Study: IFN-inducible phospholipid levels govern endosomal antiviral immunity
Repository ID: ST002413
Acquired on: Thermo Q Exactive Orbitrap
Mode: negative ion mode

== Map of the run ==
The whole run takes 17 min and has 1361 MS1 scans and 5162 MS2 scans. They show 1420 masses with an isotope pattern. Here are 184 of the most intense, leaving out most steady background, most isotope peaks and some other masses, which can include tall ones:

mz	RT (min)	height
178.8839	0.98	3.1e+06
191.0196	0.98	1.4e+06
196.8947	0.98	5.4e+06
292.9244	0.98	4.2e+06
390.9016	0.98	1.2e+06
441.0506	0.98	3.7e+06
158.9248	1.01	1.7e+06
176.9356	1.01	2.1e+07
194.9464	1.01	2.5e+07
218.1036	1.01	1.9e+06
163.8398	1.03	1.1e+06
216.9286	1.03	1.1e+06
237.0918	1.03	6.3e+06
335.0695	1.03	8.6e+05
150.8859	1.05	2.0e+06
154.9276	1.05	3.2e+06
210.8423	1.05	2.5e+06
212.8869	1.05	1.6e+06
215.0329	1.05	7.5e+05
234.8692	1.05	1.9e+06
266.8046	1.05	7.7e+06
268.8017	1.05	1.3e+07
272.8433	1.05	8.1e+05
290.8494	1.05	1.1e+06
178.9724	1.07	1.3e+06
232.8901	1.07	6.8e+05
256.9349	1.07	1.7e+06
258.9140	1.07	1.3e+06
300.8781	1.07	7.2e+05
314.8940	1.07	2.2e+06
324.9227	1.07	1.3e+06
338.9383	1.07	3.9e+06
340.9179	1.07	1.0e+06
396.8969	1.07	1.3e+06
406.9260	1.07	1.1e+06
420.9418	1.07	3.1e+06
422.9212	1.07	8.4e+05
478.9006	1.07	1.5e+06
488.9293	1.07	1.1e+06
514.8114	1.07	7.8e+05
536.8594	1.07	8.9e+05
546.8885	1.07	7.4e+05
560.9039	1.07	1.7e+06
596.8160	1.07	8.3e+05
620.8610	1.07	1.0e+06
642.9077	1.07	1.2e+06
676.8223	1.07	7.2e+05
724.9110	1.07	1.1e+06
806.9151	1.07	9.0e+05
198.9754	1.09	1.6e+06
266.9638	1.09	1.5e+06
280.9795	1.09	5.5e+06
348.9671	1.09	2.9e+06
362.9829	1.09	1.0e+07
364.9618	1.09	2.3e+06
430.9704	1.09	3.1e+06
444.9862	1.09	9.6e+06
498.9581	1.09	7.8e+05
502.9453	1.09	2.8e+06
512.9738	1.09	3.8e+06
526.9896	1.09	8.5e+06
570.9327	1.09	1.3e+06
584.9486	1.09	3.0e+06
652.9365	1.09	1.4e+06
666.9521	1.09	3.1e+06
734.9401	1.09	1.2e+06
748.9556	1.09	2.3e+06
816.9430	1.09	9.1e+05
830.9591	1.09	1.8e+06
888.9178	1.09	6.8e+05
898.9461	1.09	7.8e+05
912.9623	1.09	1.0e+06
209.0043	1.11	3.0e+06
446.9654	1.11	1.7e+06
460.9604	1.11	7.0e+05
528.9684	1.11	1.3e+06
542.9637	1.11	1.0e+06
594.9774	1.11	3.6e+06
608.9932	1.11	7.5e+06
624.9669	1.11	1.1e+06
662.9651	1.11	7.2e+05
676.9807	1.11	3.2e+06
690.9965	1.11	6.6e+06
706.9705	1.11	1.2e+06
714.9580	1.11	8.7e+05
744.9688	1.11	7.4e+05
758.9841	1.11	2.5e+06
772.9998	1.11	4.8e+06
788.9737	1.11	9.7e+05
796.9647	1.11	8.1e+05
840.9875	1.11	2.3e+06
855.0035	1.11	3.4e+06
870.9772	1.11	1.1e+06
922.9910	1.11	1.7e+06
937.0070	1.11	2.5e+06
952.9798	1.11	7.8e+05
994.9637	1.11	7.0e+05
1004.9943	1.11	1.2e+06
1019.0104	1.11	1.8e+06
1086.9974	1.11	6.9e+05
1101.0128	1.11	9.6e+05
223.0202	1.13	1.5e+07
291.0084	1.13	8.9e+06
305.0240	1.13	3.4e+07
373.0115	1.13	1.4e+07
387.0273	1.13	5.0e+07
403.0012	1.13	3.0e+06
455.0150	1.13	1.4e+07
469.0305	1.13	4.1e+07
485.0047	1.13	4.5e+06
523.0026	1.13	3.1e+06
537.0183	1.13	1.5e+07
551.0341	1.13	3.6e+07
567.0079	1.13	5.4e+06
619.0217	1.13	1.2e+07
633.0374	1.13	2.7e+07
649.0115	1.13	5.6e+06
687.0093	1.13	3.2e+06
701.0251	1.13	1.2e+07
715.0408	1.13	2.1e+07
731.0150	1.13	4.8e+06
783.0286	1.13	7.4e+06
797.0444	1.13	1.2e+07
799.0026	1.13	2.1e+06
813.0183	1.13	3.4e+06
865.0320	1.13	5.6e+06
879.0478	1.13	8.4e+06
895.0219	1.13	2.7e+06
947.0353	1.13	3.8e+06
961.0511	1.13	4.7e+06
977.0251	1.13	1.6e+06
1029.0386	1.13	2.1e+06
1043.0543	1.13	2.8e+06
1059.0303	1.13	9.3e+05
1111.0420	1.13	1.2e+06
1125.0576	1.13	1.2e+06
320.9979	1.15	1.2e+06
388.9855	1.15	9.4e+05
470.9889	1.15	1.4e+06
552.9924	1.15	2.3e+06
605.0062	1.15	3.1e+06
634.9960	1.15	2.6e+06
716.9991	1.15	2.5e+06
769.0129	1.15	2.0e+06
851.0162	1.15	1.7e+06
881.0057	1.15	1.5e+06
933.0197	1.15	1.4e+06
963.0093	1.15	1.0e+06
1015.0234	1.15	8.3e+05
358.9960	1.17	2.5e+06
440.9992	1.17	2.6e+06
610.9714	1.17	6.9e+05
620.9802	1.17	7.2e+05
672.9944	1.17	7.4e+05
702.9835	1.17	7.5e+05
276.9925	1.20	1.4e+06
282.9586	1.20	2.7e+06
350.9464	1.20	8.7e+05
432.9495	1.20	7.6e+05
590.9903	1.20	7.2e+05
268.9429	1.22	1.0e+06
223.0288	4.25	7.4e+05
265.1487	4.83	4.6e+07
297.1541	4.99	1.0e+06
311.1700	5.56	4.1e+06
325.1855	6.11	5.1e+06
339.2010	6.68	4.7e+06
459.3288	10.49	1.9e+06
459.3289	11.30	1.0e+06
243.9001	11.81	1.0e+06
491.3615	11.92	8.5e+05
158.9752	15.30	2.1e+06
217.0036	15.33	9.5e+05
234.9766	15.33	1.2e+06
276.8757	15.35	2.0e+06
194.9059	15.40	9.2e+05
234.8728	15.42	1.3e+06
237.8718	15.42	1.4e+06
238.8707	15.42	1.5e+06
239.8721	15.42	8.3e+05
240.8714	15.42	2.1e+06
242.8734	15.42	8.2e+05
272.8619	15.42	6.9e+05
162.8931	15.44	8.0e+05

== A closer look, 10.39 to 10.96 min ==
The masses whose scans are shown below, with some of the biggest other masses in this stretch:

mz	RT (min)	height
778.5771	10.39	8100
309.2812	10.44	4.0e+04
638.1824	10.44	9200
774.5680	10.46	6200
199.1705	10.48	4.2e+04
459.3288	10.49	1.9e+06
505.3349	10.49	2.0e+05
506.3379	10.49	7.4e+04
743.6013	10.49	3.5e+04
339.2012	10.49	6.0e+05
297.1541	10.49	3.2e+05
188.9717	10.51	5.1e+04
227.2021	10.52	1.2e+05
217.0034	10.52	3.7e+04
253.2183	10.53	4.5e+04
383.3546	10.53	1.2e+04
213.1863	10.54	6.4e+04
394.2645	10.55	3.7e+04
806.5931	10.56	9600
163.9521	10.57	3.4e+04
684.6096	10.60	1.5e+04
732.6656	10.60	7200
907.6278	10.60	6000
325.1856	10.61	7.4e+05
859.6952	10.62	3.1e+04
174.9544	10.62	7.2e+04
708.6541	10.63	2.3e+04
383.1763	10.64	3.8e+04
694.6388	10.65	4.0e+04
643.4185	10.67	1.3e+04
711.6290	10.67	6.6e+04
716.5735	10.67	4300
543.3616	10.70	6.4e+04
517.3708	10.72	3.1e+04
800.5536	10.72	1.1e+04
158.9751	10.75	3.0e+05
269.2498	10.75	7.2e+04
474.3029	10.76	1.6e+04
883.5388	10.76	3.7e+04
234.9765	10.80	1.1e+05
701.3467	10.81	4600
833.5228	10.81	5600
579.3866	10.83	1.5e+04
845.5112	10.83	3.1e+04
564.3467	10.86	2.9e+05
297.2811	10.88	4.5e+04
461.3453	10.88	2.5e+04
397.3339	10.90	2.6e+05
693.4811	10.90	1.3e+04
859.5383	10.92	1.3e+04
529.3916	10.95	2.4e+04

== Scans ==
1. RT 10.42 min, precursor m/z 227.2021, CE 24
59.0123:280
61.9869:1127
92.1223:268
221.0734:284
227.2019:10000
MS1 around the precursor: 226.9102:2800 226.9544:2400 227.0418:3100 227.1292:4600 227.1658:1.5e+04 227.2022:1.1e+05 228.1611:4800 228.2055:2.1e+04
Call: Ion formula probably C14H27O2-.

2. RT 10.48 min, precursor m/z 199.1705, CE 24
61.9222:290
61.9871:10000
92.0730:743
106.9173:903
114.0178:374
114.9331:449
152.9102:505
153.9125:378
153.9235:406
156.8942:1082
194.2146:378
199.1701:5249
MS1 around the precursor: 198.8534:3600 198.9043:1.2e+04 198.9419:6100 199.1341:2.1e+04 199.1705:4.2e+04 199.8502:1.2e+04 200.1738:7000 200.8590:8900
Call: Reads as inorganic or metal-containing ion. Estimated probability 0.80. The spectrum may be mixed.

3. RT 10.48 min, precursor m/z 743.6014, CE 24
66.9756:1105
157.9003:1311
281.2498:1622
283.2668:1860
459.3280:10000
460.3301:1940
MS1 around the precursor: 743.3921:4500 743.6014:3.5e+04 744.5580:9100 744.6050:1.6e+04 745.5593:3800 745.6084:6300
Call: Ranked ion formulas (unconfirmed): C43H84O7P-, score 0.35.

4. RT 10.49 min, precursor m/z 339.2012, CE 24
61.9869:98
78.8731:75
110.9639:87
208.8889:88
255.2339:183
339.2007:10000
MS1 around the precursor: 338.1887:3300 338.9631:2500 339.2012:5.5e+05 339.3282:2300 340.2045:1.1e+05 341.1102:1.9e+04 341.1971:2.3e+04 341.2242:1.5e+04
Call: Ion formula probably C19H31O3S-. This scan alone may not settle the call.

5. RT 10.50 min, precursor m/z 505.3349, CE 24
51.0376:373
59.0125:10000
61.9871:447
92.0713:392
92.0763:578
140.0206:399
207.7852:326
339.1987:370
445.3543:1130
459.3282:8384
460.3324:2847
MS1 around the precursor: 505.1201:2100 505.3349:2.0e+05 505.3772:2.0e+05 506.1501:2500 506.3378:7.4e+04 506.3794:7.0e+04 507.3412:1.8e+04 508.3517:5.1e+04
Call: Mass differences fit CH2O2 to 459.3282. The spectrum may be mixed.

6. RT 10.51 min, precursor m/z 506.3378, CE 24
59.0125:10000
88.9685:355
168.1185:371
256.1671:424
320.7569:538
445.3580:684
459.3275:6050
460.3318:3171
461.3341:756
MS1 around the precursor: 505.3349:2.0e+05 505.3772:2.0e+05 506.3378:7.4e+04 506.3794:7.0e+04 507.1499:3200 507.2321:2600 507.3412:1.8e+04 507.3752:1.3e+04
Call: Mass differences fit CH2O2 to 460.3318.

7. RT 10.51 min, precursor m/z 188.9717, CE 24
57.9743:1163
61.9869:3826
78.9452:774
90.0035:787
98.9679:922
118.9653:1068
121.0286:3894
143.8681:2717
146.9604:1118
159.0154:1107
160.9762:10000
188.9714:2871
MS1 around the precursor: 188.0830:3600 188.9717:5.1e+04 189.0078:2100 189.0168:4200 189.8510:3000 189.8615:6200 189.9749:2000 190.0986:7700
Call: Mass differences fit CO to 160.9762, C2H2O to 146.9604.

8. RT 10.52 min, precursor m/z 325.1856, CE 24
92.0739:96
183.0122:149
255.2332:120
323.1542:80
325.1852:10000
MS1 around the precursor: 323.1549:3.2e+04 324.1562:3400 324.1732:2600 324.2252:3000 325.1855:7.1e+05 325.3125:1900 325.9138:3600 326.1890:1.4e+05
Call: Ion formula C18H29O3S-; adduct and structure open. This scan alone may not settle the call.

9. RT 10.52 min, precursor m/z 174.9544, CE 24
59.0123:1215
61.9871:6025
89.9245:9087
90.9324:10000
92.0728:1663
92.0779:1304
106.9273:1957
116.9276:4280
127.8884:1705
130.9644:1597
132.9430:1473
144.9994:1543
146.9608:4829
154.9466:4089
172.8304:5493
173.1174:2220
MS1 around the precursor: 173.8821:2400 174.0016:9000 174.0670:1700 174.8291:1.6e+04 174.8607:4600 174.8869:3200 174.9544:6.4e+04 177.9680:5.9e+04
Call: Reads as inorganic or metal-containing ion. Estimated probability 0.80.

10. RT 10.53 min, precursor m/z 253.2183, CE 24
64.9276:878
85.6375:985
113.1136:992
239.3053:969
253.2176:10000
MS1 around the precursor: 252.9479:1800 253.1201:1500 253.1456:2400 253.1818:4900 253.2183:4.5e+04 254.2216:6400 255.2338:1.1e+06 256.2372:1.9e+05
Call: Ion formula probably C16H29O2-. Possibly formed in the source.

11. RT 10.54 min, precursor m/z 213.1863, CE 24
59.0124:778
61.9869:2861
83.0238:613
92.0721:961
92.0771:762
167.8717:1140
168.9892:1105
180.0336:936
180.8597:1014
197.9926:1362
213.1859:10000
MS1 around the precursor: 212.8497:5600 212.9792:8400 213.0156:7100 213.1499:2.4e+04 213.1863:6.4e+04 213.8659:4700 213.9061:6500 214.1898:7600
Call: Unassigned. The spectrum may be mixed.

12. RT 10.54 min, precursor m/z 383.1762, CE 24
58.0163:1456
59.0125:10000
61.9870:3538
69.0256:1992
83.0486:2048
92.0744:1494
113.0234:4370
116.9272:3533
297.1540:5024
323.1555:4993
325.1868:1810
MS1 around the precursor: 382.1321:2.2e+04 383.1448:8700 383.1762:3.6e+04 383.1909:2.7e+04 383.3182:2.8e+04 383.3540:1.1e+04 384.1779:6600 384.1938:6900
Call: Mass differences fit C2H4O2 to 323.1555. Ranked ion formulas (unconfirmed): C17H27N4O4S-, score 0.14. The spectrum may be mixed.

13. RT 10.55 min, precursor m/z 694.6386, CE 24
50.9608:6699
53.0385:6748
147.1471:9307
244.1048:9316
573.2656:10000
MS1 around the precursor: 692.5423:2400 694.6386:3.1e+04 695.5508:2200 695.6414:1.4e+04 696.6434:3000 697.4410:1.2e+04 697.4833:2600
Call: Ion formula probably C43H84NO5-. This scan alone may not settle the call. Some main peaks are unassigned, so the spectrum may be mixed.

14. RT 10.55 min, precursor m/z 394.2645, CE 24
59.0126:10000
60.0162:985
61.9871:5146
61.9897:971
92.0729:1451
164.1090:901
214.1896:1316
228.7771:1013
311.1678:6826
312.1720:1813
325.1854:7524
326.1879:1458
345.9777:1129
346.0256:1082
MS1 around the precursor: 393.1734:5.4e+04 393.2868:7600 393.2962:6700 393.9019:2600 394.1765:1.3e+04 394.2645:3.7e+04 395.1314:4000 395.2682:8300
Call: Ranked ion formulas (unconfirmed): C19H40NO5S-, score 0.15.

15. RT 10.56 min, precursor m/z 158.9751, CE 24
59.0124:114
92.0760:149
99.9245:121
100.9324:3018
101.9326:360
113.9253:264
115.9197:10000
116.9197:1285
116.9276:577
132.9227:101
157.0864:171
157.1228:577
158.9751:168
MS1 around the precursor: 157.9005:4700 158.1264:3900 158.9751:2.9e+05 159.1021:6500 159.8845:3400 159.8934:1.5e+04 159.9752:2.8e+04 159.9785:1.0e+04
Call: Reads as inorganic or metal-containing ion. Estimated probability 0.80.

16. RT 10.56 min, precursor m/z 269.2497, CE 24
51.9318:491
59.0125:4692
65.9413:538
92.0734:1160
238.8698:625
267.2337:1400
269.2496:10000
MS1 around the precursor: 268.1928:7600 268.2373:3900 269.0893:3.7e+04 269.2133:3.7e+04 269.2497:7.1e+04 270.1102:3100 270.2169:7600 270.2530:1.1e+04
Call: Likely formula C17H34O2 ([M-H]-, ion C17H33O2-). Estimated probability 0.95.
Assigned peaks:
- m/z 59.0125 C2H3O2-
- m/z 269.2496 precursor

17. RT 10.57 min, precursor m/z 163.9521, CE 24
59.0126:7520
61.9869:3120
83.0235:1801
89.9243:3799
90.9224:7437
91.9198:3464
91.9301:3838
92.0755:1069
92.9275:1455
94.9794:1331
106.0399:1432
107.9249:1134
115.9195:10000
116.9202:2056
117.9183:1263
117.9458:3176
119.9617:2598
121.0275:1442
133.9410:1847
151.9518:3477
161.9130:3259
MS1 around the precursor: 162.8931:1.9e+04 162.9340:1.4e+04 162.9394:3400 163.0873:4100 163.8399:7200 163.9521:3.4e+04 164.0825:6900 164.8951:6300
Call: Reads as inorganic or metal-containing ion. Estimated probability 0.80.

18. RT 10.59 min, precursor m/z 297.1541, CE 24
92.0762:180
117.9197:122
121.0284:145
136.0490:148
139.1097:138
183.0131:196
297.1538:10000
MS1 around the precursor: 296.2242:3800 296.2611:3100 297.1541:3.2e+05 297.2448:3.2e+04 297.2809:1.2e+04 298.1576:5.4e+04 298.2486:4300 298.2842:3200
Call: Ion formula C16H25O3S-; adduct and structure open. This scan alone may not settle the call.

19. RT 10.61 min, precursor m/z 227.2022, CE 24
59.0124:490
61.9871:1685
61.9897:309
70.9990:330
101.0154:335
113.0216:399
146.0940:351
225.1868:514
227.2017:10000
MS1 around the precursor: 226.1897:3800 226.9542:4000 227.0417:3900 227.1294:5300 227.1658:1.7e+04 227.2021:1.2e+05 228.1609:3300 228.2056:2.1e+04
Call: Ion formula probably C14H27O2-.

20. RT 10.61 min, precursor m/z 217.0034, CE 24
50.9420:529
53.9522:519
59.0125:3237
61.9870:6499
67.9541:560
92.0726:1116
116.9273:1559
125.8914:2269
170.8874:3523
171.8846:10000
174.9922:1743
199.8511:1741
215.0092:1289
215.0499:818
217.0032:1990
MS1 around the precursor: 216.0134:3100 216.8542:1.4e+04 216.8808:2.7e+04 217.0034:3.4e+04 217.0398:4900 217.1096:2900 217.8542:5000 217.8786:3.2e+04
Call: No annotation. The spectrum may be mixed.

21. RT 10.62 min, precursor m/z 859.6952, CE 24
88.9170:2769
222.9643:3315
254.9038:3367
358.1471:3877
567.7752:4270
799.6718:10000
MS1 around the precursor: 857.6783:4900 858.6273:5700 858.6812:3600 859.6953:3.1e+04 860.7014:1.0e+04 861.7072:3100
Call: Ion formula probably C48H96N2O8P-.

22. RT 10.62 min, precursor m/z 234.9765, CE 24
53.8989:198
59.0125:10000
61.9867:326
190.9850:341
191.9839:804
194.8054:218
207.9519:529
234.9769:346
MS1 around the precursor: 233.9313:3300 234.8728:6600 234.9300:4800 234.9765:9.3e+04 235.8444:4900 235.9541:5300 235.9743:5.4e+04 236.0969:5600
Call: Ranked ion formulas (unconfirmed): C6H4ClN2O6-, score 0.43.

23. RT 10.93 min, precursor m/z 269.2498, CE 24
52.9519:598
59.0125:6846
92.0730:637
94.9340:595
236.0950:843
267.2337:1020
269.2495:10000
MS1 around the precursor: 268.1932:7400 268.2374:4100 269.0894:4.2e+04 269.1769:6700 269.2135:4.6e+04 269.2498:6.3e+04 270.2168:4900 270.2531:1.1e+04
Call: Likely formula C17H34O2 ([M-H]-, ion C17H33O2-). Estimated probability 0.95.
Assigned peaks:
- m/z 59.0125 C2H3O2-
- m/z 269.2495 precursor

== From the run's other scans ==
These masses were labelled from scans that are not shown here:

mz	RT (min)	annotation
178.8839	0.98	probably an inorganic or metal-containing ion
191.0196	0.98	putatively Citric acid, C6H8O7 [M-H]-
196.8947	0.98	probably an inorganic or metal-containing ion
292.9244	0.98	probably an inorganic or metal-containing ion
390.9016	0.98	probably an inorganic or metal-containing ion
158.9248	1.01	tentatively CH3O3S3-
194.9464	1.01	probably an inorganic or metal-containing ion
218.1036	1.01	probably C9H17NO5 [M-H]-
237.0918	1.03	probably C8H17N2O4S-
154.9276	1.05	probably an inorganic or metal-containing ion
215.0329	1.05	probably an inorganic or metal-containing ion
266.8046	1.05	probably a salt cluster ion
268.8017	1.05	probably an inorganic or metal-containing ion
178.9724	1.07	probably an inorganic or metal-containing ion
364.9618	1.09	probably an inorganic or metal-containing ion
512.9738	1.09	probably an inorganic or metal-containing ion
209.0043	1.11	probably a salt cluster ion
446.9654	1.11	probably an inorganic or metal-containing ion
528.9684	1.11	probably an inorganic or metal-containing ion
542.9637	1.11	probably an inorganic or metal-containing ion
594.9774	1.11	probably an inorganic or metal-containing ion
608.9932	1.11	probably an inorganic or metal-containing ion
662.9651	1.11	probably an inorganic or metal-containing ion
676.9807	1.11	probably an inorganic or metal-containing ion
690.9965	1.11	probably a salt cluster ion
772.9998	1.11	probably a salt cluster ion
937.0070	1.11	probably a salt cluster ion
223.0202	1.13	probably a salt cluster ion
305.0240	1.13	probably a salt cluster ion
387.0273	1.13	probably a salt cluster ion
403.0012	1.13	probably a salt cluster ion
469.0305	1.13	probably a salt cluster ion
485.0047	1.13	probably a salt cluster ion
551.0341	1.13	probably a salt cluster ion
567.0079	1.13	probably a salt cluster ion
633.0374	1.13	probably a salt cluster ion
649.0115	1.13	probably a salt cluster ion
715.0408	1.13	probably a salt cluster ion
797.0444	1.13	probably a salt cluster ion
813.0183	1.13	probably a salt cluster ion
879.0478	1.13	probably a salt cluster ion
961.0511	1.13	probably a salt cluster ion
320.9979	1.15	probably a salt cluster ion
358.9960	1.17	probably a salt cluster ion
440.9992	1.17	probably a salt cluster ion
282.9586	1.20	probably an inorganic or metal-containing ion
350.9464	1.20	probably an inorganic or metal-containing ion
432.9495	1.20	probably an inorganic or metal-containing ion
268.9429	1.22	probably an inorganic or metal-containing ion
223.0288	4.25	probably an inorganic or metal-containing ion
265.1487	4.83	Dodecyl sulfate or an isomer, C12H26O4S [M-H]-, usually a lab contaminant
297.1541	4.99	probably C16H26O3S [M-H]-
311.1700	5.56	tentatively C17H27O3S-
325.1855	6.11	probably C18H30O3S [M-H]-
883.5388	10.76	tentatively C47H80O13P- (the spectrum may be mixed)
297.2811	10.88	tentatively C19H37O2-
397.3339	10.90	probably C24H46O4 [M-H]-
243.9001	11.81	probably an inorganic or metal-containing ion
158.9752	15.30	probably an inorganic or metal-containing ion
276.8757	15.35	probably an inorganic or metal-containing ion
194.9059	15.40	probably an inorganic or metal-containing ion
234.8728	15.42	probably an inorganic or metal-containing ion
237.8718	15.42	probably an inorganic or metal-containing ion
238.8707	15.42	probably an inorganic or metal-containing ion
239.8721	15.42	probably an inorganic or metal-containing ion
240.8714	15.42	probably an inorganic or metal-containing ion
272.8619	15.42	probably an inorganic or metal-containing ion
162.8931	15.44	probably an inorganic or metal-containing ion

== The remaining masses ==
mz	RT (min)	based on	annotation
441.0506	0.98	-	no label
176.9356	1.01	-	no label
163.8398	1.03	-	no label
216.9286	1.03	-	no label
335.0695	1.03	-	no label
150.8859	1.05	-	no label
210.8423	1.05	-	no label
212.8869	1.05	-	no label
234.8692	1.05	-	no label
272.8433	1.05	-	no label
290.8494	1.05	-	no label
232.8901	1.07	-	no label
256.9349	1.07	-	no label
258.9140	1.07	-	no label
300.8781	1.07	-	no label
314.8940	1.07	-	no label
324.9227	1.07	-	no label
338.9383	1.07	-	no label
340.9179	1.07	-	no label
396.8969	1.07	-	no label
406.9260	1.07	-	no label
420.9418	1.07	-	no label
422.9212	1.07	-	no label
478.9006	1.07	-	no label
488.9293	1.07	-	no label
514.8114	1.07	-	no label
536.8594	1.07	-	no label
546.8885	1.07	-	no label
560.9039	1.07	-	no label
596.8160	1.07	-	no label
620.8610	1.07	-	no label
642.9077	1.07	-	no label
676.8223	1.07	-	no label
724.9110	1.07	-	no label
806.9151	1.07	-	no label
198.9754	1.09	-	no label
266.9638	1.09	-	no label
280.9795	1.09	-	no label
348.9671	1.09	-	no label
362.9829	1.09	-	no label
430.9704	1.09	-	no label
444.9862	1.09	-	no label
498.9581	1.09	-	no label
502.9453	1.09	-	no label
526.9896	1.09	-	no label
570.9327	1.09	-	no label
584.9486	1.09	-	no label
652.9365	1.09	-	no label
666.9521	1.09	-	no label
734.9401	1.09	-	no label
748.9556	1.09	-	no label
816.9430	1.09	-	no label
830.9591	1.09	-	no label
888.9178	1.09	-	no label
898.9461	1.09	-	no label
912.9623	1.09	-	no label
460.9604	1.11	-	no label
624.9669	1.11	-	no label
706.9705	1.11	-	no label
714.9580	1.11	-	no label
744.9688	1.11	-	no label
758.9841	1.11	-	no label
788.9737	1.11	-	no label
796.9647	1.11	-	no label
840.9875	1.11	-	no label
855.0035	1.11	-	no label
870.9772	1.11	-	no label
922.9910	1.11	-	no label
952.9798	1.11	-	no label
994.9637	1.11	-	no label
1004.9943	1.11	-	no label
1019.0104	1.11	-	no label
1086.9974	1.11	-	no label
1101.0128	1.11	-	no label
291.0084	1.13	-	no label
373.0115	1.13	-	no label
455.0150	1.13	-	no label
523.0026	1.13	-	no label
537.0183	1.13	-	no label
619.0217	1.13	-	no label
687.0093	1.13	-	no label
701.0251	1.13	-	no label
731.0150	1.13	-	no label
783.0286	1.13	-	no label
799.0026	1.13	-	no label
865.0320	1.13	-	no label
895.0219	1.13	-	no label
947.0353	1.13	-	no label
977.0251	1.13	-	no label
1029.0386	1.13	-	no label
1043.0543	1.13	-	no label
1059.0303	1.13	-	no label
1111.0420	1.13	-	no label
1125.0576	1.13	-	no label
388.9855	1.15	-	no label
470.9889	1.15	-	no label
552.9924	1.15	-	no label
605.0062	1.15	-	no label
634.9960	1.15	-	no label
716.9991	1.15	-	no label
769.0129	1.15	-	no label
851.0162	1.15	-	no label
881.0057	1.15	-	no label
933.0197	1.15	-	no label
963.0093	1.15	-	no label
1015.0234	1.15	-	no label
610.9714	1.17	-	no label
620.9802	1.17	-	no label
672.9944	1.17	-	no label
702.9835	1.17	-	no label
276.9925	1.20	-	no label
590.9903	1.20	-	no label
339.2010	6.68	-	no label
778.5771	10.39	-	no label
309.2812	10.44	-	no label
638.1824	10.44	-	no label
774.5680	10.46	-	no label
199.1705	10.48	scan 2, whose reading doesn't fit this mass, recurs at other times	no label (perhaps background, or a peak's tail)
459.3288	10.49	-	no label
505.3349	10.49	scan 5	no label
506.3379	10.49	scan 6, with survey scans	probably an isotope peak of 505.3349
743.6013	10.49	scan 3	no label
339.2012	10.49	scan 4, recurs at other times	tentatively C19H31O3S- (perhaps background, or a peak's tail)
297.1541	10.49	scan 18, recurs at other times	probably C16H25O3S- (perhaps background, or a peak's tail)
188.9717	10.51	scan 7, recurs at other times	no label (perhaps background, or a peak's tail)
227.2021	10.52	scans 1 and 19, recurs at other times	tentatively C14H27O2- (perhaps background, or a peak's tail)
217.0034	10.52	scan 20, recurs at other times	no label (perhaps background, or a peak's tail)
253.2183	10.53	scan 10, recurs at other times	tentatively C16H29O2- (perhaps background, or a peak's tail)
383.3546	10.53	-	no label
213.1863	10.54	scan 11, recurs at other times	no label (perhaps background, or a peak's tail)
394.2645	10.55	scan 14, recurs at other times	no label (perhaps background, or a peak's tail)
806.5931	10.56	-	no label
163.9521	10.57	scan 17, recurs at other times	probably an inorganic or metal-containing ion (perhaps background, or a peak's tail)
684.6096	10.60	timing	probably [M+Cl]- of the molecule that gives 694.6388 (tentatively C42H83NO3)
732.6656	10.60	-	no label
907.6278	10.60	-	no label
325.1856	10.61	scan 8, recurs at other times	probably C18H29O3S- (perhaps background, or a peak's tail)
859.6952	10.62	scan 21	tentatively C48H96N2O8P-
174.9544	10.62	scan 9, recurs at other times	probably an inorganic or metal-containing ion (perhaps background, or a peak's tail)
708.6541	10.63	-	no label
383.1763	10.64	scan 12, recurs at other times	no label (perhaps background, or a peak's tail)
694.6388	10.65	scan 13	tentatively C43H84NO5- (the spectrum may be mixed), which with 684.6096 and 711.6290 fits [M+HCOO]- of C42H83NO3
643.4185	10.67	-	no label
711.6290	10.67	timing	probably [M+NO3]- of the molecule that gives 694.6388 (tentatively C42H83NO3)
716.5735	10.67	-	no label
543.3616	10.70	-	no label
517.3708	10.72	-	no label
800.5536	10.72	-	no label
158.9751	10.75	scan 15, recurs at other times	probably an inorganic or metal-containing ion (perhaps background, or a peak's tail)
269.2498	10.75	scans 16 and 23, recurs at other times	probably C17H34O2 [M-H]- (perhaps background, or a peak's tail)
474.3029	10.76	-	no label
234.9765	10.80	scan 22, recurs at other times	no label (perhaps background, or a peak's tail)
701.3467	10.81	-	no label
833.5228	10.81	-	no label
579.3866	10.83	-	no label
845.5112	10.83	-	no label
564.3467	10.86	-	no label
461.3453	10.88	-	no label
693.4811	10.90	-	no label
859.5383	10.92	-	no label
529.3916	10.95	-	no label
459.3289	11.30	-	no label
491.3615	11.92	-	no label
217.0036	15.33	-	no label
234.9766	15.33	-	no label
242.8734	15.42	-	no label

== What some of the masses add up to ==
- At 10.65 min, 3 masses probably come from one molecule, C42H83NO3: 694.6388 [M+HCOO]-, 684.6096 [M+Cl]- and 711.6290 [M+NO3]-.